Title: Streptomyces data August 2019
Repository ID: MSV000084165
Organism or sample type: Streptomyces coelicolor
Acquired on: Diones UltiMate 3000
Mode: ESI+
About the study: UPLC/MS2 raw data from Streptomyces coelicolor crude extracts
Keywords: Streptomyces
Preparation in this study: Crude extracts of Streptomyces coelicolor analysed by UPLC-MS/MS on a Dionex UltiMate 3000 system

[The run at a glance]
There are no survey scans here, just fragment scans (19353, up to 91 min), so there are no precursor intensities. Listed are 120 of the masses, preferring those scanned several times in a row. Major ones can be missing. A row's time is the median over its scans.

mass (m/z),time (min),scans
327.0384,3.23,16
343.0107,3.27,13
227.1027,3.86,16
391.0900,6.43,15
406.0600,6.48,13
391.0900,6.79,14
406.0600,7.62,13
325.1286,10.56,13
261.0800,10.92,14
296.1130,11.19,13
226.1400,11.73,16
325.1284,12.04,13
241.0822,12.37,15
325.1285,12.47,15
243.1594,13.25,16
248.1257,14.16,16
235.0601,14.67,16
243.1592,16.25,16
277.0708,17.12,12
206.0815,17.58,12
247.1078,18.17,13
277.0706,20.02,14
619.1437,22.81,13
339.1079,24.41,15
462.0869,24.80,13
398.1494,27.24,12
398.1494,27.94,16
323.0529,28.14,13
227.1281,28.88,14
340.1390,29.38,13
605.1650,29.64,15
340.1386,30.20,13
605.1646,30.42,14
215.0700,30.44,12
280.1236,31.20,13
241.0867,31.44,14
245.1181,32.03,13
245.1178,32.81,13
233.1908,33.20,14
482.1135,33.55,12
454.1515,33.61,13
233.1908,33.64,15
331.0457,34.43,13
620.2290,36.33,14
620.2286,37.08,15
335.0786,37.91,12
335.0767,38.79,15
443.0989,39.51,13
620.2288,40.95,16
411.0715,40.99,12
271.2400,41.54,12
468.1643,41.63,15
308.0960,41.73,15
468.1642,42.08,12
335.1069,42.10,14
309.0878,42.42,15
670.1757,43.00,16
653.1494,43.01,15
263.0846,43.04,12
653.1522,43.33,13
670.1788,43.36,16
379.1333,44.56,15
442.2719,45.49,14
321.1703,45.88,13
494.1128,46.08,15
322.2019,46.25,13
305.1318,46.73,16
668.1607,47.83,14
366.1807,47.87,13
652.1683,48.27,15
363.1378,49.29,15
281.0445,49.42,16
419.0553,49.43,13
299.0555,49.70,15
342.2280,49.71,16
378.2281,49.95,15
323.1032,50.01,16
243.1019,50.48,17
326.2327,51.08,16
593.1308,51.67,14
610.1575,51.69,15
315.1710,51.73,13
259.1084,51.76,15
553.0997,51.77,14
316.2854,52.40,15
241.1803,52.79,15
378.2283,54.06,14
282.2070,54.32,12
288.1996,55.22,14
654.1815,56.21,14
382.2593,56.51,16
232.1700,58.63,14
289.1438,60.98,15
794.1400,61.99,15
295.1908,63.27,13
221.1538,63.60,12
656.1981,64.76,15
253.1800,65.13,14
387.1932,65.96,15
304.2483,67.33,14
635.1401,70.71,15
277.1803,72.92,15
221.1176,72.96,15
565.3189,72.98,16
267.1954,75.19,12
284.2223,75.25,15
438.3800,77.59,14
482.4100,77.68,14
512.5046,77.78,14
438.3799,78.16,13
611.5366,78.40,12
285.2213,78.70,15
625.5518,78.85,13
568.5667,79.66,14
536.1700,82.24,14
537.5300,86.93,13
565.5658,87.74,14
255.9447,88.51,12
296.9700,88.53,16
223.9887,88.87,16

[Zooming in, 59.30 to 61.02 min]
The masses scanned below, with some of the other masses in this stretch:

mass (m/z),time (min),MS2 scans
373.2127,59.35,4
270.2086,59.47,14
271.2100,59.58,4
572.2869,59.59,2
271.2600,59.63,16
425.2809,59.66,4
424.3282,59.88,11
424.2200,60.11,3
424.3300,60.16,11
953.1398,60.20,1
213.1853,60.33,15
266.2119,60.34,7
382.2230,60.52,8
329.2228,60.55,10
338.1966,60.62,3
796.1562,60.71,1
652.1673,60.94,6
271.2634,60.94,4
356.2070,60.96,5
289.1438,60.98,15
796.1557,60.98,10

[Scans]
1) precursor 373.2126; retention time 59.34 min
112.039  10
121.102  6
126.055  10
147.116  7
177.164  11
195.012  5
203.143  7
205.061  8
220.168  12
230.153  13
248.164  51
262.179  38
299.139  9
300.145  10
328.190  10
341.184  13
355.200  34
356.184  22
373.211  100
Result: C21H29N2O4+; most likely C21H28N2O4 as [M+H]+. No structure assigned. Estimated probability 0.74.
Fragment ions: 112.039: C5H6NO2+ | 121.102: C9H13+ | 126.055: C6H8NO2+ | 147.116: C11H15+ | 177.164: C13H21+ | 203.143: C14H19O+ | 205.061: C10H9N2O3+ | 220.168: C14H22NO+ | 230.153: C15H20NO+ | 248.164: C15H22NO2+ | 262.179: C16H24NO2+ | 299.139: C17H19N2O3+ | 300.145: C17H20N2O3+• | 328.190: C20H26NO3+ | 341.184: C20H25N2O3+ | 355.200: C21H27N2O3+ | 356.184: C21H26NO4+ | 373.211: precursor

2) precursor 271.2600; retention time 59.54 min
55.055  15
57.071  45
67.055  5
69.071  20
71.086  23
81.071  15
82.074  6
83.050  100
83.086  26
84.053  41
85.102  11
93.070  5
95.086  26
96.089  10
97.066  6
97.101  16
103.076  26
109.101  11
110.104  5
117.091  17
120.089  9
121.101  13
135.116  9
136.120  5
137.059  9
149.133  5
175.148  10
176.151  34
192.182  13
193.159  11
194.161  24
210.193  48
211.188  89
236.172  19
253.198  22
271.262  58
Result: Small ions: 71.086 C5H11+, 69.071 C5H9+, 67.055 C5H7+, 55.055 C4H7+.

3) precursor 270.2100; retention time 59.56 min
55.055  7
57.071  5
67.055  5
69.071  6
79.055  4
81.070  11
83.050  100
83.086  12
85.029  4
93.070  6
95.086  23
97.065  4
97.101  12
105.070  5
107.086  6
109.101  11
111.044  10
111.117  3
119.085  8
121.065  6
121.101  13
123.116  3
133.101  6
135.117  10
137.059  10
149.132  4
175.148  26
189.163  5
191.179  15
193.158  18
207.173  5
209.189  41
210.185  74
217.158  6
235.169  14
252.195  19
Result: Small ions: 69.071 C5H9+, 67.055 C5H7+.

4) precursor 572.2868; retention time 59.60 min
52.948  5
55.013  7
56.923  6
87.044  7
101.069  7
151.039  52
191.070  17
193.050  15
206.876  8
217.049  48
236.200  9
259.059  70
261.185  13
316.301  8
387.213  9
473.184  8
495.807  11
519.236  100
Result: Small ions: 87.044 C4H7O2+. Ranked ion formulas (unconfirmed): C31H42NO9+ 0.35.

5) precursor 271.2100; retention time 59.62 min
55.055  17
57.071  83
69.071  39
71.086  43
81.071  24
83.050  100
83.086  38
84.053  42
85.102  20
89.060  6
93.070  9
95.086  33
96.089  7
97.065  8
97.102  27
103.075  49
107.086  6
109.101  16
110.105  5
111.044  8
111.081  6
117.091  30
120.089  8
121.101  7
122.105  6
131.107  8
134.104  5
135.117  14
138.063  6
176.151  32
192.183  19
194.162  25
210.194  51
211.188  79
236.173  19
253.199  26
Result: Tentative composition C15H28NO3+. What was isolated is the M+1 isotope of that ion. Estimated probability 0.64.

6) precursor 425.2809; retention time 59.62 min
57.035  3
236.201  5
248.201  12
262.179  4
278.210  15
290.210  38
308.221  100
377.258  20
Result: C26H37N2O3+; most likely C26H36N2O3 as [M+H]+. No structure assigned. Estimated probability 0.90.
Fragment ions: 236.201: C15H26NO+ | 248.201: C16H26NO+ | 278.210: C17H28NO2+ | 290.210: C18H28NO2+ | 308.221: C18H30NO3+ | 377.258: C25H33N2O+

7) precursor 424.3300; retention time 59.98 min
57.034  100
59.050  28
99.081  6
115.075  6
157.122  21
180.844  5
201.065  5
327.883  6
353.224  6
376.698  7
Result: Small ions: 157.122 C9H17O2+, 115.075 C6H11O2+, 99.081 C6H11O+, 59.050 C3H7O+.

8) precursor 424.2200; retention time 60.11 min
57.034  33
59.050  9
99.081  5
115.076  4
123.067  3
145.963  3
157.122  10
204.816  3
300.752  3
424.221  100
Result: Small ions: 115.076 C6H11O2+, 99.081 C6H11O+, 59.050 C3H7O+.

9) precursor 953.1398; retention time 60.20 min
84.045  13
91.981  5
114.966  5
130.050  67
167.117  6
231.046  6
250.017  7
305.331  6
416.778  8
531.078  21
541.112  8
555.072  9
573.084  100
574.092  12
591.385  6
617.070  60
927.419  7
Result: Small ions: 130.050 C5H8NO3+, 84.045 C4H6NO+.

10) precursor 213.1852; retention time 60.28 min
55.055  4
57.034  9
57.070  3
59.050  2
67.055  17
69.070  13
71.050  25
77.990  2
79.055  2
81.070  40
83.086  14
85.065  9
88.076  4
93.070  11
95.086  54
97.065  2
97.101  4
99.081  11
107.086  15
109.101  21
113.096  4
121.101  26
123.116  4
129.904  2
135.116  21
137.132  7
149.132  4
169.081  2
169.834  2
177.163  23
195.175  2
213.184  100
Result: The ion is C13H25O2+. Estimated probability 1.00.
Fragment ions: 55.055: C4H7+ | 57.034: C3H5O+ | 57.070: C4H9+ | 67.055: C5H7+ | 69.070: C5H9+ | 71.050: C4H7O+ | 79.055: C6H7+ | 81.070: C6H9+ | 83.086: C6H11+ | 85.065: C5H9O+ | 93.070: C7H9+ | 95.086: C7H11+ | 97.065: C6H9O+ | 97.101: C7H13+ | 99.081: C6H11O+ | 107.086: C8H11+ | 109.101: C8H13+ | 113.096: C7H13O+ | 123.116: C9H15+ | 135.116: C10H15+ | 137.132: C10H17+ | 149.132: C11H17+ | 177.163: C13H21+ | 213.184: precursor

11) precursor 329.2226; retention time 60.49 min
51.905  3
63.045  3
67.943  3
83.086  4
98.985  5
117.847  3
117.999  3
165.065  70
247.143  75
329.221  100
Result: Ranked ion formulas (unconfirmed): C20H29N2O2+ 0.85. The first would be C20H28N2O2 as [M+H]+. Under C20H29N2O2+: peaks explained: 247.143 C14H19N2O2+, 165.065 C8H9N2O2+, 83.086 C6H11+, 63.045 C2H7O2+.

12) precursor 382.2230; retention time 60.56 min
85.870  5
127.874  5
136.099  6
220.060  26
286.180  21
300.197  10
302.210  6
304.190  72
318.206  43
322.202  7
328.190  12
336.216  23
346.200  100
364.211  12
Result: C20H32NO6+; most likely C20H31NO6 as [M+H]+. No structure assigned. Estimated probability 0.92.
Fragment ions: 286.180: C18H24NO2+ | 300.197: C19H26NO2+ | 302.210: C19H28NO2+ | 304.190: C18H26NO3+ | 318.206: C19H28NO3+ | 322.202: C18H28NO4+ | 328.190: C20H26NO3+ | 336.216: C19H30NO4+ | 346.200: C20H28NO4+ | 364.211: C20H30NO5+

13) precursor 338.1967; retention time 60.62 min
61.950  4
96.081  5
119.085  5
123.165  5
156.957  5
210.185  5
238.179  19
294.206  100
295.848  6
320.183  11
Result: The ion is C18H28NO5+. Estimated probability 1.00.
Fragment ions: 96.081: C6H10N+ | 119.085: C9H11+ | 210.185: C13H24NO+ | 238.179: C14H24NO2+ | 294.206: C17H28NO3+ | 320.183: C18H26NO4+

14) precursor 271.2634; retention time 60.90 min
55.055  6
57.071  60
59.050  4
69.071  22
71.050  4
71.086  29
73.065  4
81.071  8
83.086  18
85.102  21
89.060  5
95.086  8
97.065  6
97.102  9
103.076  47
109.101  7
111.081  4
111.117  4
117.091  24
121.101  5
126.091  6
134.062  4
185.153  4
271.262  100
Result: C17H35O2+; most likely C17H34O2 as [M+H]+. No structure assigned. Estimated probability 0.97. Class: Fatty Acyls.
Fragment ions: 55.055: C4H7+ | 57.071: C4H9+ | 59.050: C3H7O+ | 69.071: C5H9+ | 71.050: C4H7O+ | 71.086: C5H11+ | 73.065: C4H9O+ | 81.071: C6H9+ | 83.086: C6H11+ | 85.102: C6H13+ | 95.086: C7H11+ | 97.065: C6H9O+ | 97.102: C7H13+ | 103.076: C5H11O2+ | 109.101: C8H13+ | 111.081: C7H11O+ | 111.117: C8H15+ | 117.091: C6H13O2+ | 121.101: C9H13+ | 185.153: C11H21O2+ | 271.262: precursor
Chance of each structure for C17H34O2 [M+H]+: 0.38 Methyl hexadecanoate, CCCCCCCCCCCCCCCC(=O)OC | 0.62 not listed

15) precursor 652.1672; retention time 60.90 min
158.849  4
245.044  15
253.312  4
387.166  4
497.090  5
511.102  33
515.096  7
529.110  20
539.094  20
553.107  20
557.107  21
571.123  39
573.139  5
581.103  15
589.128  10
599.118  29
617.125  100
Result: C32H30NO14+; most likely C32H26O14 as [M+NH4]+. No structure assigned. Estimated probability 0.99.
Fragment ions: 245.044: C13H9O5+ | 497.090: C21H21O14+ | 511.102: C29H19O9+ | 515.096: C28H19O10+ | 529.110: C29H21O10+ | 539.094: C30H19O10+ | 557.107: C30H21O11+ | 571.123: C31H23O11+ | 573.139: C31H25O11+ | 599.118: C32H23O12+ | 617.125: C32H25O13+
Chance of each structure for C32H26O14 [M+NH4]+: 0.18 Actinorhodin, CC1OC(CC(=O)O)Cc2c1c(O)c1c(O)c(-c3cc(=O)c4c(=O)c5c(c(=O)c=4c3=O)C(C)OC(CC(=O)O)C5)cc(O)c1c2O | 0.06 CC1OC(CC(=O)O)Cc2c1c(O)c1c(O)cc(-c3cc(=O)c4c(=O)c5c(c(=O)c=4c3=O)CC(CC(=O)O)OC5C)c(O)c1c2O | 0.76 not listed

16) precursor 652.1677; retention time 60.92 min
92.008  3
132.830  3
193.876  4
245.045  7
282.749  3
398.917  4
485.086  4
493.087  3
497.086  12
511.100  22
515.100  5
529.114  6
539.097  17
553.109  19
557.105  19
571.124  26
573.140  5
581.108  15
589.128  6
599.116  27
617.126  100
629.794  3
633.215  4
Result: C32H30NO14+; most likely C32H26O14 as [M+NH4]+. No structure assigned. Estimated probability 0.99.
Fragment ions: 245.045: C13H9O5+ | 511.100: C29H19O9+ | 529.114: C29H21O10+ | 539.097: C30H19O10+ | 553.109: C31H21O10+ | 557.105: C30H21O11+ | 571.124: C31H23O11+ | 573.140: C31H25O11+ | 581.108: C32H21O11+ | 599.116: C32H23O12+ | 617.126: C32H25O13+
Chance of each structure for C32H26O14 [M+NH4]+: 0.18 Actinorhodin, CC1OC(CC(=O)O)Cc2c1c(O)c1c(O)c(-c3cc(=O)c4c(=O)c5c(c(=O)c=4c3=O)C(C)OC(CC(=O)O)C5)cc(O)c1c2O | 0.06 CC1OC(CC(=O)O)Cc2c1c(O)c1c(O)cc(-c3cc(=O)c4c(=O)c5c(c(=O)c=4c3=O)CC(CC(=O)O)OC5C)c(O)c1c2O | 0.76 not listed

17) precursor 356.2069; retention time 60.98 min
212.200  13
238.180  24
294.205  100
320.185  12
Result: C18H30NO6+; most likely C18H29NO6 as [M+H]+. No structure assigned. Estimated probability 0.80.
Fragment ions: 212.200: C13H26NO+ | 238.180: C14H24NO2+ | 294.205: C17H28NO3+ | 320.185: C18H26NO4+

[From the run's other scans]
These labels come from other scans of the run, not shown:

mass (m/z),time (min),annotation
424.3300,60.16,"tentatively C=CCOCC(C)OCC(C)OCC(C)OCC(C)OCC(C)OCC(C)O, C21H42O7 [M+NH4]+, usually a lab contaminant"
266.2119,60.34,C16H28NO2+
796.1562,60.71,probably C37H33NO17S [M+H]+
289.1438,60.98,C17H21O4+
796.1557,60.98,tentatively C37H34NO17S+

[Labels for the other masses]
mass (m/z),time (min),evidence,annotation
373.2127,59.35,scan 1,probably C21H28N2O4 [M+H]+
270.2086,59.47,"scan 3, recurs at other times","unassigned (perhaps background, or a peak's tail)"
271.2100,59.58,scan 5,perhaps an isotope peak of C15H28NO3+
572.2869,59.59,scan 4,unassigned
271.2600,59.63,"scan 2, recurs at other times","unassigned (perhaps background, or a peak's tail)"
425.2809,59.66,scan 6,probably C26H36N2O3 [M+H]+
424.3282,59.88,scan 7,unassigned
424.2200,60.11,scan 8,unassigned
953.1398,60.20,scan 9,unassigned
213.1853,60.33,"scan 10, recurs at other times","C13H25O2+ (perhaps background, or a peak's tail)"
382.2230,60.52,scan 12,probably C20H31NO6 [M+H]+
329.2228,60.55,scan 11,unassigned
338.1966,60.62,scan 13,C18H28NO5+
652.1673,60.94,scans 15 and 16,probably C32H26O14 [M+NH4]+
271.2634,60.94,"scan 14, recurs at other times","probably C17H34O2 [M+H]+ (perhaps background, or a peak's tail)"
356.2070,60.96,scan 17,probably C18H29NO6 [M+H]+